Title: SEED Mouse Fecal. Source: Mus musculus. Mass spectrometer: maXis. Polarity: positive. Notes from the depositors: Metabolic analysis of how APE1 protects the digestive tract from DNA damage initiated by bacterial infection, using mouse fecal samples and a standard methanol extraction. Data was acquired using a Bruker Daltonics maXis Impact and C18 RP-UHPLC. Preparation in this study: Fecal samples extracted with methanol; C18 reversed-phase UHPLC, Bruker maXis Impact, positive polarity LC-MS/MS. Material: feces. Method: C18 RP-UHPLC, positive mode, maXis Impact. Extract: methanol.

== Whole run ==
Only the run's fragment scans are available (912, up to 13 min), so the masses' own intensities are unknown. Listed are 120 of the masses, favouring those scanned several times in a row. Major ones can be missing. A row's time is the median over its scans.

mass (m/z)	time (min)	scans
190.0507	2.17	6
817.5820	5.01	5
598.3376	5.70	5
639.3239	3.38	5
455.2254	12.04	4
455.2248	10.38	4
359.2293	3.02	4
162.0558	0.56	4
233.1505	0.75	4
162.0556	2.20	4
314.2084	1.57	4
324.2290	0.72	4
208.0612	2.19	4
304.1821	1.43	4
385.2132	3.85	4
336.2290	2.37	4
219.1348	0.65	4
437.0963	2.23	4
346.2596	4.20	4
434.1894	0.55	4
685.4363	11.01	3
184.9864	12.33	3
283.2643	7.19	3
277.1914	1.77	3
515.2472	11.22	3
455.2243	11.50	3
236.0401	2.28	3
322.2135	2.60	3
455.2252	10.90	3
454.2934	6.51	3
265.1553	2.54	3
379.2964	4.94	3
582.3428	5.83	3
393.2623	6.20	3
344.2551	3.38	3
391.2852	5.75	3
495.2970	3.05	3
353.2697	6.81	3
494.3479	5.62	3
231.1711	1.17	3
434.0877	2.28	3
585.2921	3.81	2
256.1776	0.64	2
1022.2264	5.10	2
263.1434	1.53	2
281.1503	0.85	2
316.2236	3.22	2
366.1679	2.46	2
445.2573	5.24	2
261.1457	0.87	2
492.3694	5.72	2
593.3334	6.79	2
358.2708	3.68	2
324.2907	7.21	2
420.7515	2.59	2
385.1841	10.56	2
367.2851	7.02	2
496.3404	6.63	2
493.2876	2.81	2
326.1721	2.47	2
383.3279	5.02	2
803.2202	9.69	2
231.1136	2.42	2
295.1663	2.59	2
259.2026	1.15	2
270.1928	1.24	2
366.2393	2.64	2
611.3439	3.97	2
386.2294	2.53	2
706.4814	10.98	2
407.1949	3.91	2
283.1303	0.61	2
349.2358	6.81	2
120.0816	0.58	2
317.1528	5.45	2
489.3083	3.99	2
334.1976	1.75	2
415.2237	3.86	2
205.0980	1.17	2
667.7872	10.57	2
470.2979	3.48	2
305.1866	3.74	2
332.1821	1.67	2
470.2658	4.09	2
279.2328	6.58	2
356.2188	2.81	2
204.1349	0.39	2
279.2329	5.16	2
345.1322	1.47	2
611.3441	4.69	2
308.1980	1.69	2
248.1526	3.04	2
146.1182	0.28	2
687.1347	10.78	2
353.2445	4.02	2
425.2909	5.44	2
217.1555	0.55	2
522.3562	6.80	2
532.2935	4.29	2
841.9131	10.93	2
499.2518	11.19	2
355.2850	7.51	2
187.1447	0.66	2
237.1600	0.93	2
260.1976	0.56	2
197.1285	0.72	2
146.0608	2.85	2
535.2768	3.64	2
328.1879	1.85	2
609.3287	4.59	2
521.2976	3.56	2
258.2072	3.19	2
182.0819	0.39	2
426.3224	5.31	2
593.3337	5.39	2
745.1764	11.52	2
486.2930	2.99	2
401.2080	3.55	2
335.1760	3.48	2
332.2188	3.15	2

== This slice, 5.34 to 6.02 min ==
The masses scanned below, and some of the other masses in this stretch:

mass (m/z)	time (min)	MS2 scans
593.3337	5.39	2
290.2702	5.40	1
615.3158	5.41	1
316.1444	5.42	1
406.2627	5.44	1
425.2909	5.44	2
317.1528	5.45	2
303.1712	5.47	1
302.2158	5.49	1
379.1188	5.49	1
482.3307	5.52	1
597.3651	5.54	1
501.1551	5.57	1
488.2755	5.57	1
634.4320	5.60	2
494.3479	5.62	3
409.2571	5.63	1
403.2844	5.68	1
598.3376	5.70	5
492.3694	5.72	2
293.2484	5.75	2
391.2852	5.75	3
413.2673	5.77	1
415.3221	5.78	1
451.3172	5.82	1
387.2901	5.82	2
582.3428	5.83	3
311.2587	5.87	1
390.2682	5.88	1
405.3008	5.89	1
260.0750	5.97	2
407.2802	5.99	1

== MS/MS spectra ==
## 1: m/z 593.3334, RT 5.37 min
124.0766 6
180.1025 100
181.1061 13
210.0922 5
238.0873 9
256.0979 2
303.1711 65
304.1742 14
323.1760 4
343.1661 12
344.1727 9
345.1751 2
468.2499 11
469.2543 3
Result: Tentatively Urobilinogen, CCC1=C(C)C(Cc2[nH]c(Cc3[nH]c(CC4NC(=O)C(C)=C4CC)c(C)c3CCC(=O)O)c(CCC(=O)O)c2C)NC1=O (C33H44N4O6, [M+H]+). Class: Tetrapyrroles and derivatives.
Peak assignments:
- m/z 124.0766 C7H10NO+
- m/z 180.1025 C10H14NO2+
- m/z 210.0922 C14H12NO+
- m/z 238.0873 C15H12NO2+
- m/z 303.1711 C17H23N2O3+
- m/z 343.1661 C19H23N2O4+
- m/z 468.2499 C26H34N3O5+
Chance of each structure for C33H44N4O6 [M+H]+:
- Urobilinogen, CCC1=C(C)C(Cc2[nH]c(Cc3[nH]c(CC4NC(=O)C(C)=C4CC)c(C)c3CCC(=O)O)c(CCC(=O)O)c2C)NC1=O 0.65
- CCC1=C(C)C(Cc2[nH]c(Cc3[nH]c(CC4NC(=O)C(CC)=C4C)c(C)c3CCC(=O)O)c(CCC(=O)O)c2C)NC1=O 0.06
- something else 0.29

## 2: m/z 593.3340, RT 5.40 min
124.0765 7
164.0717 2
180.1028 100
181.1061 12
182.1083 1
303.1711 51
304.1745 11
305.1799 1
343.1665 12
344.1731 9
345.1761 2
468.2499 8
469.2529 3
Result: Tentatively Urobilinogen, CCC1=C(C)C(Cc2[nH]c(Cc3[nH]c(CC4NC(=O)C(C)=C4CC)c(C)c3CCC(=O)O)c(CCC(=O)O)c2C)NC1=O (C33H44N4O6, [M+H]+). Class: Tetrapyrroles and derivatives.
Peak assignments:
- m/z 124.0765 C7H10NO+
- m/z 180.1028 C10H14NO2+
- m/z 303.1711 C17H23N2O3+
- m/z 343.1665 C19H23N2O4+
- m/z 468.2499 C26H34N3O5+
Chance of each structure for C33H44N4O6 [M+H]+:
- Urobilinogen, CCC1=C(C)C(Cc2[nH]c(Cc3[nH]c(CC4NC(=O)C(C)=C4CC)c(C)c3CCC(=O)O)c(CCC(=O)O)c2C)NC1=O 0.69
- CCC1=C(C)C(Cc2[nH]c(Cc3[nH]c(CC4NC(=O)C(CC)=C4C)c(C)c3CCC(=O)O)c(CCC(=O)O)c2C)NC1=O 0.06
- something else 0.25

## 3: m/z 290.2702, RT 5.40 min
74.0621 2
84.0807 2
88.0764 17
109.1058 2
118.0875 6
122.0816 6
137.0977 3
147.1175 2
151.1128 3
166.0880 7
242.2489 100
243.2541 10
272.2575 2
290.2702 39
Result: C16H36NO3+; most likely C16H35NO3 as [M+H]+. No structure assigned. Class: Organonitrogen compounds.
Peak assignments:
- m/z 88.0764 C4H10NO+
- m/z 118.0875 C5H12NO2+
- m/z 122.0816 C4H12NO3+
- m/z 242.2489 C15H32NO+ (CH4O2 lost)
- m/z 290.2702 precursor
Chance of each structure for C16H35NO3 [M+H]+:
- N,N-bis(2-hydroxyethyl)dodecan-1-amine oxide, CCCCCCCCCCCC[N+]([O-])(CCO)CCO 0.46
- something else 0.54

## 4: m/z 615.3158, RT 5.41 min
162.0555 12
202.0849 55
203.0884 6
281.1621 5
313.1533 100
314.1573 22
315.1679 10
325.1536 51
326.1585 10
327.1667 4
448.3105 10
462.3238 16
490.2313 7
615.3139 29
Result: Elutes with scan 1, and together they fit one molecule, C33H44N4O6, as [M+H]+ there and [M+Na]+ here. Tentatively Urobilinogen, CCC1=C(C)C(Cc2[nH]c(Cc3[nH]c(CC4NC(=O)C(C)=C4CC)c(C)c3CCC(=O)O)c(CCC(=O)O)c2C)NC1=O (C33H44N4O6, [M+Na]+). Class: Tetrapyrroles and derivatives.
Peak assignments:
- m/z 162.0555 C9H8NO2+
- m/z 202.0849 C10H13NNaO2+
- m/z 281.1621 C13H21N4O3+
- m/z 490.2313 C26H33N3NaO5+
- m/z 615.3139 precursor
Chance of each structure for C33H44N4O6 [M+Na]+:
- Urobilinogen, CCC1=C(C)C(Cc2[nH]c(Cc3[nH]c(CC4NC(=O)C(C)=C4CC)c(C)c3CCC(=O)O)c(CCC(=O)O)c2C)NC1=O 0.70
- CCC1=C(C)C(Cc2[nH]c(Cc3[nH]c(CC4NC(=O)C(CC)=C4C)c(C)c3CCC(=O)O)c(CCC(=O)O)c2C)NC1=O 0.08
- something else 0.22

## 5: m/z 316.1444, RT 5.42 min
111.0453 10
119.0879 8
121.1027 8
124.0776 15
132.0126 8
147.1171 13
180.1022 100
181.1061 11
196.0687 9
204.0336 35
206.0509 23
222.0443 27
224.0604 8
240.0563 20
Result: Small ions: 147.1171 C11H15+, 121.1027 C9H13+, 111.0453 C6H7O2+.

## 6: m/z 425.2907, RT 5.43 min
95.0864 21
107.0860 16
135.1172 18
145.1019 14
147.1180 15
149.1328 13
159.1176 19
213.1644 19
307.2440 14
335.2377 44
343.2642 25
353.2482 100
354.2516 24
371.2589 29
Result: C24H41O6+; most likely C24H40O6 as [M+H]+. No structure assigned. Class: Steroids and steroid derivatives.
Peak assignments:
- m/z 95.0864 C7H11+
- m/z 107.0860 C8H11+
- m/z 135.1172 C10H15+
- m/z 145.1019 C11H13+
- m/z 147.1180 C11H15+
- m/z 149.1328 C11H17+
- m/z 159.1176 C12H15+
- m/z 213.1644 C16H21+
- m/z 307.2440 C23H31+
- m/z 335.2377 C24H31O+
- m/z 343.2642 C23H35O2+
- m/z 353.2482 C24H33O2+
- m/z 371.2589 C24H35O3+ (3 H2O lost)
Chance of each structure for C24H40O6 [M+H]+:
- CC(CCC(=O)O)C1CCC2C3C(O)C(O)C4CC(O)CCC4(C)C3CC(O)C12C 0.25
- CC(CCC(=O)O)C1CCC2C3C(O)C(O)C4CC(O)C(O)CC4(C)C3CCC12C 0.07
- CC(CCC(=O)O)C1(O)CCC2C3C(O)CC4(O)CC(O)CCC4(C)C3CCC21C 0.05
- CC(CC(O)C(=O)O)C1CCC2C3C(O)C(O)C4CC(O)CCC4(C)C3CCC12C (in silico) 0.04
- something else 0.59

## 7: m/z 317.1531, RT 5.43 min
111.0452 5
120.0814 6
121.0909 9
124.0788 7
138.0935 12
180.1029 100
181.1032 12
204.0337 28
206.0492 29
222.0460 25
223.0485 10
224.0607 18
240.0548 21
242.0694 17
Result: Small ions: 120.0814 C8H10N+, 111.0452 C6H7O2+.

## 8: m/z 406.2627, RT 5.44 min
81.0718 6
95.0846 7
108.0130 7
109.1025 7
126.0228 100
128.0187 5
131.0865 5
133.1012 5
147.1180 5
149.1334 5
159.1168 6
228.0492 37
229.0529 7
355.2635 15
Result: C20H40NO5S+; most likely C20H39NO5S as [M+H]+. No structure assigned.
Peak assignments:
- m/z 109.1025 C8H13+
- m/z 126.0228 C2H8NO3S+
- m/z 131.0865 C10H11+
- m/z 133.1012 C10H13+
- m/z 147.1180 C11H15+
- m/z 149.1334 C11H17+
- m/z 159.1168 C12H15+

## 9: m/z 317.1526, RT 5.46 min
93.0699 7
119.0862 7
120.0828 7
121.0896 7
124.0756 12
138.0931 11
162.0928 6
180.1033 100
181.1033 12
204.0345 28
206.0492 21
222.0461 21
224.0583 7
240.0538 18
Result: Small ions: 119.0862 C9H11+, 93.0699 C7H9+.

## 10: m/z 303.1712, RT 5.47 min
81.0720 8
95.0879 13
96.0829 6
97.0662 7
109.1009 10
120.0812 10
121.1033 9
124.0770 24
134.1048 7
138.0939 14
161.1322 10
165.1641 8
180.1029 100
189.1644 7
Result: Ion formula probably C17H23N2O3+. This scan alone may not settle the call.
Peak assignments:
- m/z 97.0662 C6H9O+
- m/z 109.1009 C8H13+
- m/z 120.0812 C8H10N+
- m/z 124.0770 C7H10NO+
- m/z 180.1029 C10H14NO2+
- m/z 189.1644 C14H21+

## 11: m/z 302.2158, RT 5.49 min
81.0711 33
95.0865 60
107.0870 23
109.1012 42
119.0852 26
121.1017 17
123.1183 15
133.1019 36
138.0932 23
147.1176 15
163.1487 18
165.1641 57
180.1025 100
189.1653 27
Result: Small ions: 165.1641 C12H21+, 123.1183 C9H15+, 109.1012 C8H13+, 95.0865 C7H11+, 81.0711 C6H9+.

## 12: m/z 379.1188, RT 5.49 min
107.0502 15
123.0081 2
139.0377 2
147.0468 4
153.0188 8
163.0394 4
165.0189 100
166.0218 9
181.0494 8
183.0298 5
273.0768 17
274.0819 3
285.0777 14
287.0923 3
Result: C22H19O6+; most likely C22H18O6 as [M+H]+. No structure assigned. Class: Diarylheptanoids.
Peak assignments:
- m/z 107.0502 C7H7O+
- m/z 153.0188 C7H5O4+
- m/z 163.0394 C9H7O3+
- m/z 165.0189 C8H5O4+
- m/z 183.0298 C8H7O5+
- m/z 273.0768 C15H13O5+
- m/z 285.0777 C16H13O5+ (C6H6O lost)
Chance of each structure for C22H18O6 [M+H]+:
- Phelligrin A, O=C1CC(c2ccc(O)cc2)Oc2cc(O)c(Cc3ccccc3O)c(O)c21 0.11
- something else 0.89

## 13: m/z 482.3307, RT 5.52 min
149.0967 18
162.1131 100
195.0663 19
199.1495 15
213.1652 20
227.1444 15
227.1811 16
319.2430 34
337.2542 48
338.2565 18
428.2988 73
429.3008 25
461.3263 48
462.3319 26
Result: Tentatively CSCCNC(=O)CCC(C)C1CCC2C3C(O)CC4CC(O)CCC4(C)C3CC(O)C12C or a related isomer (C27H47NO4S, [M+H]+). Class: Steroids and steroid derivatives.
Peak assignments:
- m/z 149.0967 C10H13O+
- m/z 162.1131 C7H16NO3+
- m/z 195.0663 C10H11O4+
- m/z 199.1495 C15H19+
- m/z 213.1652 C16H21+
- m/z 227.1444 C16H19O+
- m/z 227.1811 C17H23+
- m/z 319.2430 C24H31+
- m/z 337.2542 C24H33O+
- m/z 428.2988 C27H42NOS+ (3 H2O lost)
Chance of each structure for C27H47NO4S [M+H]+:
- CSCCNC(=O)CCC(C)C1CCC2C3C(O)CC4CC(O)CCC4(C)C3CC(O)C12C 0.40
- CSCCNC(=O)CCC(C)C1CCC2C3C(O)C(O)C4CC(O)CCC4(C)C3CCC12C 0.15
- CC(CCC(=O)NCCCS)C1CCC2C3C(O)CC4CC(O)CCC4(C)C3CC(O)C12C (in silico) 0.03
- something else 0.42

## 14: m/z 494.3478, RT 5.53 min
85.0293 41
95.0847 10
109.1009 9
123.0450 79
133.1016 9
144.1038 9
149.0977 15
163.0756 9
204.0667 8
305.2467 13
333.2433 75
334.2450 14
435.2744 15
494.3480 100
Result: CAR 21:4;O2, C28H47NO6, [M+H]+; acylcarnitine by its class-specific fragments.
Peak assignments:
- m/z 85.0293 C4H5O2+
- m/z 109.1009 C8H13+
- m/z 123.0450 C7H7O2+
- m/z 133.1016 C10H13+
- m/z 149.0977 C10H13O+
- m/z 163.0756 C10H11O2+
- m/z 204.0667 C11H10NO3+
- m/z 333.2433 C21H33O3+
- m/z 435.2744 C25H39O6+ (C3H9N lost)
- m/z 494.3480 precursor

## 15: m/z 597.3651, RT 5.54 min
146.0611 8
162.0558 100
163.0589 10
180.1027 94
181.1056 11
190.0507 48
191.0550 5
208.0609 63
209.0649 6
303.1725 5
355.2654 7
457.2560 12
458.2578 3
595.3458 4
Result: Tentatively Stercobilinogen, CCC1C(=O)NC(Cc2[nH]c(Cc3[nH]c(CC4NC(=O)C(C)C4CC)c(C)c3CCC(=O)O)c(CCC(=O)O)c2C)C1C (C33H48N4O6, [M+H]+). Class: Tetrapyrroles and derivatives. This scan alone may not settle the call.
Peak assignments:
- m/z 146.0611 C9H8NO+
- m/z 162.0558 C9H8NO2+
- m/z 180.1027 C10H14NO2+
- m/z 190.0507 C10H8NO3+
- m/z 208.0609 C10H10NO4+
- m/z 303.1725 C17H23N2O3+
- m/z 355.2654 C24H35O2+
Chance of each structure for C33H48N4O6 [M+H]+:
- Stercobilinogen, CCC1C(=O)NC(Cc2[nH]c(Cc3[nH]c(CC4NC(=O)C(C)C4CC)c(C)c3CCC(=O)O)c(CCC(=O)O)c2C)C1C 0.63
- something else 0.37

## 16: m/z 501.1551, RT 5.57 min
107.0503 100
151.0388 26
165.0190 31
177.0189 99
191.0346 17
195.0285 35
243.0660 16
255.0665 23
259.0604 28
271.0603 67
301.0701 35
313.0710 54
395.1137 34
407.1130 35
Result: C29H25O8+; most likely C29H24O8 as [M+H]+. No structure assigned.
Peak assignments:
- m/z 107.0503 C7H7O+
- m/z 151.0388 C8H7O3+
- m/z 165.0190 C8H5O4+
- m/z 177.0189 C9H5O4+
- m/z 191.0346 C10H7O4+
- m/z 243.0660 C14H11O4+
- m/z 255.0665 C15H11O4+
- m/z 259.0604 C14H11O5+
- m/z 271.0603 C15H11O5+
- m/z 313.0710 C17H13O6+
- m/z 395.1137 C22H19O7+
- m/z 407.1130 C23H19O7+ (C6H6O lost)
Chance of each structure for C29H24O8 [M+H]+:
- gericudranin D, O=C1c2c(O)c(Cc3ccc(O)cc3)c(O)c(Cc3ccc(O)cc3)c2OC(c2ccc(O)cc2)C1O 0.13
- something else 0.87

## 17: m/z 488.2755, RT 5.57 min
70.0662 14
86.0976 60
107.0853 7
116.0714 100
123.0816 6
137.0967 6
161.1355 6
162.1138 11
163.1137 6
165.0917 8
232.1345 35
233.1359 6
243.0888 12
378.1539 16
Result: C26H38N3O6+; most likely C26H37N3O6 as [M+H]+. No structure assigned. Class: Carboxylic acids and derivatives.
Peak assignments:
- m/z 70.0662 C4H8N+
- m/z 86.0976 C5H12N+
- m/z 107.0853 C8H11+
- m/z 116.0714 C5H10NO2+
- m/z 123.0816 C8H11O+
- m/z 137.0967 C9H13O+
- m/z 162.1138 C7H16NO3+
- m/z 165.0917 C10H13O2+
- m/z 232.1345 C14H18NO2+
- m/z 243.0888 C11H15O6+

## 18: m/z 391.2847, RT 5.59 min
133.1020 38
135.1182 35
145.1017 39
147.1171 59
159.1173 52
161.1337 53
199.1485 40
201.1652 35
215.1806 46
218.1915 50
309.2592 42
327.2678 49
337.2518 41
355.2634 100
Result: C24H39O4+; most likely C24H38O4 as [M+H]+. No structure assigned. Class: Steroids and steroid derivatives.
Peak assignments:
- m/z 133.1020 C10H13+
- m/z 135.1182 C10H15+
- m/z 145.1017 C11H13+
- m/z 147.1171 C11H15+
- m/z 159.1173 C12H15+
- m/z 161.1337 C12H17+
- m/z 199.1485 C15H19+
- m/z 201.1652 C15H21+
- m/z 215.1806 C16H23+
- m/z 309.2592 C23H33+
- m/z 355.2634 C24H35O2+ (2 H2O lost)
Chance of each structure:
- CC(CCC(=O)O)C1CCC2C3CC(=O)C4CC(O)CCC4(C)C3CCC12C as [M+H]+ 0.16
- 3beta,7beta-Dihydroxychol-5-en-24-oic Acid, CC(CCC(=O)O)C1CCC2C3C(O)C=C4CC(O)CCC4(C)C3CCC12C as [M+H]+ 0.06
- Muricholic acid, CC(CCC(=O)O)C1CCC2C3C(O)C(O)C4CC(O)CCC4(C)C3CCC12C as [M+H-H2O]+ 0.04
- 12alpha-hydroxy-3-oxo-5beta-cholan-24-oate, CC(CCC(=O)O)C1CCC2C3CCC4CC(=O)CCC4(C)C3CC(O)C12C as [M+H]+ 0.04
- something else 0.70

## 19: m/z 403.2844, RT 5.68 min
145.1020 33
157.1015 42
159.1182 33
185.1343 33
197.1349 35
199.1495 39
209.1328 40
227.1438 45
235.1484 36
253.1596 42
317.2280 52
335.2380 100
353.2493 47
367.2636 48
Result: Composition C25H39O4+; not identified further. Class: Steroids and steroid derivatives.
Peak assignments:
- m/z 145.1020 C11H13+
- m/z 157.1015 C12H13+
- m/z 159.1182 C12H15+
- m/z 185.1343 C14H17+
- m/z 199.1495 C15H19+
- m/z 209.1328 C16H17+
- m/z 227.1438 C16H19O+
- m/z 317.2280 C24H29+
- m/z 335.2380 C24H31O+
- m/z 353.2493 C24H33O2+
- m/z 367.2636 C25H35O2+ (2 H2O lost)

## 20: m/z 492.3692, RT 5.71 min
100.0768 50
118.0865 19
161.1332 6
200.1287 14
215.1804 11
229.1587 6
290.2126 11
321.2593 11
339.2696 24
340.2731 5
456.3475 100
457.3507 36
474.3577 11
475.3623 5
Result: Likely Val-DCA, CC(C)C(NC(=O)CCC(C)C1CCC2C3CCC4CC(O)CCC4(C)C3CC(O)C12C)C(=O)O or a close isomer (C29H49NO5, [M+H]+). Class: Steroids and steroid derivatives.
Peak assignments:
- m/z 100.0768 C5H10NO+
- m/z 118.0865 C5H12NO2+
- m/z 161.1332 C12H17+
- m/z 200.1287 C10H18NO3+
- m/z 215.1804 C16H23+
- m/z 290.2126 C18H28NO2+
- m/z 456.3475 C29H46NO3+ (2 H2O lost)

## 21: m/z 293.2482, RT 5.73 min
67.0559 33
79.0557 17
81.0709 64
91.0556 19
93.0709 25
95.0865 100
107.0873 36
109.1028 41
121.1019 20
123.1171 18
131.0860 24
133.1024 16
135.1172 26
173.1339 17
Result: C19H33O2+; most likely C19H32O2 as [M+H]+. No structure assigned. Class: Fatty Acyls.
Peak assignments:
- m/z 81.0709 C6H9+
- m/z 91.0556 C7H7+
- m/z 93.0709 C7H9+
- m/z 95.0865 C7H11+
- m/z 121.1019 C9H13+
- m/z 123.1171 C9H15+
- m/z 131.0860 C10H11+
- m/z 133.1024 C10H13+
- m/z 135.1172 C10H15+

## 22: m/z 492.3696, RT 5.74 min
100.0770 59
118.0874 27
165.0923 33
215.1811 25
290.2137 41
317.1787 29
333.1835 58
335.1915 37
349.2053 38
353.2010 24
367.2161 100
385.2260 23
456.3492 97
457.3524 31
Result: Ion formula probably C29H50NO5+. Class: Steroids and steroid derivatives.
Peak assignments:
- m/z 100.0770 C5H10NO+
- m/z 118.0874 C5H12NO2+
- m/z 165.0923 C10H13O2+
- m/z 215.1811 C16H23+
- m/z 290.2137 C18H28NO2+
- m/z 456.3492 C29H46NO3+ (2 H2O lost)
Chance of each structure for C29H49NO5 [M+H]+:
- CCOC(=O)CCNC(=O)CCC(C)C1CCC2C3C(O)CC4CC(O)CCC4(C)C3CCC12C 0.06
- CCC(NC(=O)CCC(C)C1CCC2C3C(O)CC4CC(O)CCC4(C)C3CCC12C)C(=O)OC 0.03
- CC(CCC(=O)NCCCCC(=O)O)C1CCC2C3CCC4CC(O)CCC4(C)C3CC(O)C12C (in silico) 0.03
- something else 0.88

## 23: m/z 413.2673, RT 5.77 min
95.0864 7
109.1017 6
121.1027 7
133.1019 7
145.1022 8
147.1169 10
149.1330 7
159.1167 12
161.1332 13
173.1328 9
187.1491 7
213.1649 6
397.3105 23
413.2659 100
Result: Appears at about the same time as scan 18, and together they fit one molecule, C24H38O4, as [M+H]+ there and [M+Na]+ here. The ion is then C24H38NaO4+.
Peak assignments:
- m/z 95.0864 C7H11+
- m/z 109.1017 C8H13+
- m/z 121.1027 C9H13+
- m/z 133.1019 C10H13+
- m/z 145.1022 C11H13+
- m/z 147.1169 C11H15+
- m/z 149.1330 C11H17+
- m/z 159.1167 C12H15+
- m/z 161.1332 C12H17+
- m/z 173.1328 C13H17+
- m/z 187.1491 C14H19+
- m/z 213.1649 C16H21+
- m/z 413.2659 precursor

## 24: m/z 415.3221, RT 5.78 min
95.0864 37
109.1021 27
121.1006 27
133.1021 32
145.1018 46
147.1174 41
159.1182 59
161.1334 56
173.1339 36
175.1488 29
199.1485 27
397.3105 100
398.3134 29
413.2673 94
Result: Likely trihydroxycholestanoic acid, CC(CCCC(C)C1CCC2C3C(O)CC4CC(O)CCC4(C)C3CC(O)C12C)C(=O)O or a close isomer (C27H46O5, [M+H-2H2O]+). Class: Steroids and steroid derivatives.
Peak assignments:
- m/z 95.0864 C7H11+
- m/z 109.1021 C8H13+
- m/z 133.1021 C10H13+
- m/z 145.1018 C11H13+
- m/z 147.1174 C11H15+
- m/z 159.1182 C12H15+
- m/z 161.1334 C12H17+
- m/z 173.1339 C13H17+
- m/z 175.1488 C13H19+
- m/z 199.1485 C15H19+
- m/z 397.3105 C27H41O2+ (H2O lost)
Chance of each structure for C27H46O5 [M+H-2H2O]+:
- trihydroxycholestanoic acid, CC(CCCC(C)C1CCC2C3C(O)CC4CC(O)CCC4(C)C3CC(O)C12C)C(=O)O 0.20
- CC(CCCC(C)C1CC(O)C2C3C(O)CC4CC(O)CCC4(C)C3CCC12C)C(=O)O 0.06
- CCC1C(O)C2C(CC(O)C3(C)C(C(C)CC(C)C(=O)O)CCC23)C2(C)CCC(O)CC12 0.04
- something else 0.70

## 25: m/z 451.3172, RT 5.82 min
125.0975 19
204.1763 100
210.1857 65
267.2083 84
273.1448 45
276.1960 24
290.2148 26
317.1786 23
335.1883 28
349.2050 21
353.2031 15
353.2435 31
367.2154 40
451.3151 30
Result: Small ions: 125.0975 C8H13O+.

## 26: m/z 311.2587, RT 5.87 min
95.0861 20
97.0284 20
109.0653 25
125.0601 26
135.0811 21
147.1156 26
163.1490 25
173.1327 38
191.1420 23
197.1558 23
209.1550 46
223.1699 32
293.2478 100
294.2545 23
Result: Composition C19H35O3+; not identified further.
Peak assignments:
- m/z 95.0861 C7H11+
- m/z 97.0284 C5H5O2+
- m/z 109.0653 C7H9O+
- m/z 125.0601 C7H9O2+
- m/z 135.0811 C9H11O+
- m/z 163.1490 C12H19+
- m/z 209.1550 C13H21O2+
- m/z 223.1699 C14H23O2+ (C5H12O lost)
- m/z 293.2478 C19H33O2+ (H2O lost)

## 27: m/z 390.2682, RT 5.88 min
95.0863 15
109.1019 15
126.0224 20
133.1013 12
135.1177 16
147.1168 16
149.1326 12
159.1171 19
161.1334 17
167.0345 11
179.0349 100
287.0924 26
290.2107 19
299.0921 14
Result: Formula candidates: C20H40NO4S+ 0.59. The first would be C20H39NO4S as [M+H]+. Assuming C20H40NO4S+: peaks explained: 161.1334 C12H17+, 159.1171 C12H15+, 149.1326 C11H17+, 147.1168 C11H15+, 135.1177 C10H15+, 133.1013 C10H13+, 126.0224 C2H8NO3S+, 109.1019 C8H13+, 95.0863 C7H11+.

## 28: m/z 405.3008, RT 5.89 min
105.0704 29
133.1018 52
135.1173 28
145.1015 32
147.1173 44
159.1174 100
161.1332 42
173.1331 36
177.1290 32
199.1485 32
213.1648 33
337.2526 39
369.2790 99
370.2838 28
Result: C25H41O4+; most likely C25H40O4 as [M+H]+. No structure assigned. Class: Steroids and steroid derivatives.
Peak assignments:
- m/z 105.0704 C8H9+
- m/z 133.1018 C10H13+
- m/z 135.1173 C10H15+
- m/z 145.1015 C11H13+
- m/z 147.1173 C11H15+
- m/z 159.1174 C12H15+
- m/z 161.1332 C12H17+
- m/z 173.1331 C13H17+
- m/z 177.1290 C12H17O+
- m/z 199.1485 C15H19+
- m/z 213.1648 C16H21+
- m/z 337.2526 C24H33O+
- m/z 369.2790 C25H37O2+ (2 H2O lost)
Chance of each structure for C25H40O4 [M+H]+:
- COC(=O)CCC(C)C1CCC2C3C(=O)CC4CC(O)CCC4(C)C3CCC12C 0.24
- COC(=O)CCC(C)C1CCC2C3CC(=O)C4CC(O)CCC4(C)C3CCC12C 0.08
- something else 0.68

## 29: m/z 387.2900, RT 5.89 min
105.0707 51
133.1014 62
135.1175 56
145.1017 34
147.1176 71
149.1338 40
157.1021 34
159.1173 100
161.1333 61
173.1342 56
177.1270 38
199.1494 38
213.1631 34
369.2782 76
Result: Comes out with scan 28, and together they fit one molecule, C25H40O4, as [M+H]+ there and [M+H-H2O]+ here. Going by this scan only: Likely COC(=O)CCC(C)C1CCC2C3C(O)C(O)C4CC(O)CCC4(C)C3CCC12C or a close isomer (C25H42O5, [M+H-2H2O]+). Class: Steroids and steroid derivatives.
Peak assignments:
- m/z 105.0707 C8H9+
- m/z 133.1014 C10H13+
- m/z 135.1175 C10H15+
- m/z 145.1017 C11H13+
- m/z 147.1176 C11H15+
- m/z 149.1338 C11H17+
- m/z 157.1021 C12H13+
- m/z 159.1173 C12H15+
- m/z 161.1333 C12H17+
- m/z 173.1342 C13H17+
- m/z 199.1494 C15H19+
Chance of each structure:
- COC(=O)CCC(C)C1CCC2C3C(O)C(O)C4CC(O)CCC4(C)C3CCC12C as [M+H-2H2O]+ 0.23
- COC(=O)CCC(C)C1CCC2C3C(O)CC4(O)CC(O)CCC4(C)C3CCC12C as [M+H-2H2O]+ 0.08
- COC(=O)CCC(C)C1CCC2C3CC(=O)C4CC(O)CCC4(C)C3CCC12C as [M+H-H2O]+ 0.04
- something else 0.65

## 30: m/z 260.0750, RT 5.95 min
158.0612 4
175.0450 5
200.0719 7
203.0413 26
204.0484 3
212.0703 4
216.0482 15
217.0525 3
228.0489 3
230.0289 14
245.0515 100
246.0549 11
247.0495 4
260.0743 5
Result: C14H14NO2S+; most likely C14H13NO2S as [M+H]+. No structure assigned.
Peak assignments:
- m/z 200.0719 C12H10NO2+ (C2H4S lost)
- m/z 203.0413 C11H9NOS+•
- m/z 216.0482 C12H10NOS+ (C2H4O lost)
- m/z 230.0289 C12H8NO2S+ (C2H6 lost)
- m/z 245.0515 C13H11NO2S+•
- m/z 260.0743 precursor

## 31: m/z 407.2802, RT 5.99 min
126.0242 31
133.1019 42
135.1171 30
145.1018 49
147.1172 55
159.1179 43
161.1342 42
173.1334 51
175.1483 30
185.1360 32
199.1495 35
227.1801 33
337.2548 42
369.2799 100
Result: Composition C24H39O5+; not identified further.
Peak assignments:
- m/z 133.1019 C10H13+
- m/z 135.1171 C10H15+
- m/z 145.1018 C11H13+
- m/z 147.1172 C11H15+
- m/z 159.1179 C12H15+
- m/z 161.1342 C12H17+
- m/z 173.1334 C13H17+
- m/z 175.1483 C13H19+
- m/z 199.1495 C15H19+
- m/z 227.1801 C17H23+

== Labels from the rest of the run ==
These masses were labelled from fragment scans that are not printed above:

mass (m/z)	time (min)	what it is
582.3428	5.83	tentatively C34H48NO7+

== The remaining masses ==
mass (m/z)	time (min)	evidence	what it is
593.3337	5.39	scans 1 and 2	tentatively Urobilinogen, C33H44N4O6 [M+H]+
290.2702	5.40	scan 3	probably C16H35NO3 [M+H]+
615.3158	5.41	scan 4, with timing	probably [M+Na]+ of the molecule that gives 593.3337 (tentatively Urobilinogen)
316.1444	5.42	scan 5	unknown
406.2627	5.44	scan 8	probably C20H39NO5S [M+H]+
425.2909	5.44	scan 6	probably C24H40O6 [M+H]+
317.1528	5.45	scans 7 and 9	unknown
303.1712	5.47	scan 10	tentatively C17H23N2O3+
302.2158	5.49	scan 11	unknown
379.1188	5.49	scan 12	probably C22H18O6 [M+H]+
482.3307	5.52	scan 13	tentatively CSCCNC(=O)CCC(C)C1CCC2C3C(O)CC4CC(O)CCC4(C)C3CC(O)C12C or an isomer, C27H47NO4S [M+H]+
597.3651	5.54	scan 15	tentatively Stercobilinogen, C33H48N4O6 [M+H]+
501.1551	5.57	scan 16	probably C29H24O8 [M+H]+
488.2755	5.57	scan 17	probably C26H37N3O6 [M+H]+
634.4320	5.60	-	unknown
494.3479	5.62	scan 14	CAR 21:4;O2, C28H47NO6 [M+H]+
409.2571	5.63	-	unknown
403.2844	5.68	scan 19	C25H39O4+
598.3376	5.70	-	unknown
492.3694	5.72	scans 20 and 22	likely Val-DCA or an isomer, C29H49NO5 [M+H]+
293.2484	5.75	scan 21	probably C19H32O2 [M+H]+
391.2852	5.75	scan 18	probably C24H38O4 [M+H]+
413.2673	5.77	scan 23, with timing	probably [M+Na]+ of the molecule that gives 391.2852 (C24H38O4)
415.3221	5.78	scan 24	likely trihydroxycholestanoic acid or an isomer, C27H46O5 [M+H-2H2O]+
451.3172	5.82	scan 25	unknown
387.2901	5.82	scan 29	likely COC(=O)CCC(C)C1CCC2C3C(O)C(O)C4CC(O)CCC4(C)C3CCC12C or an isomer, C25H42O5 [M+H-2H2O]+
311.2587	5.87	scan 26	C19H35O3+
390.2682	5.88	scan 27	unknown
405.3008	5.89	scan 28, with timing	probably [M+H-H2O]+ of the molecule that gives 387.2901 (C25H42O5)
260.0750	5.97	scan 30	probably C14H13NO2S [M+H]+
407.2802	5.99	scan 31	C24H39O5+

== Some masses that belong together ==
- At 5.39 min, 2 masses probably come from one molecule, tentatively Urobilinogen (C33H44N4O6): 593.3337 [M+H]+ and 615.3158 [M+Na]+.
- At 5.75 min, 2 masses probably come from one molecule, C24H38O4: 391.2852 [M+H]+ and 413.2673 [M+Na]+.
- At 5.82 min, 2 masses probably come from one molecule, likely COC(=O)CCC(C)C1CCC2C3C(O)C(O)C4CC(O)CCC4(C)C3CCC12C or an isomer (C25H42O5): 387.2901 [M+H-2H2O]+ and 405.3008 [M+H-H2O]+.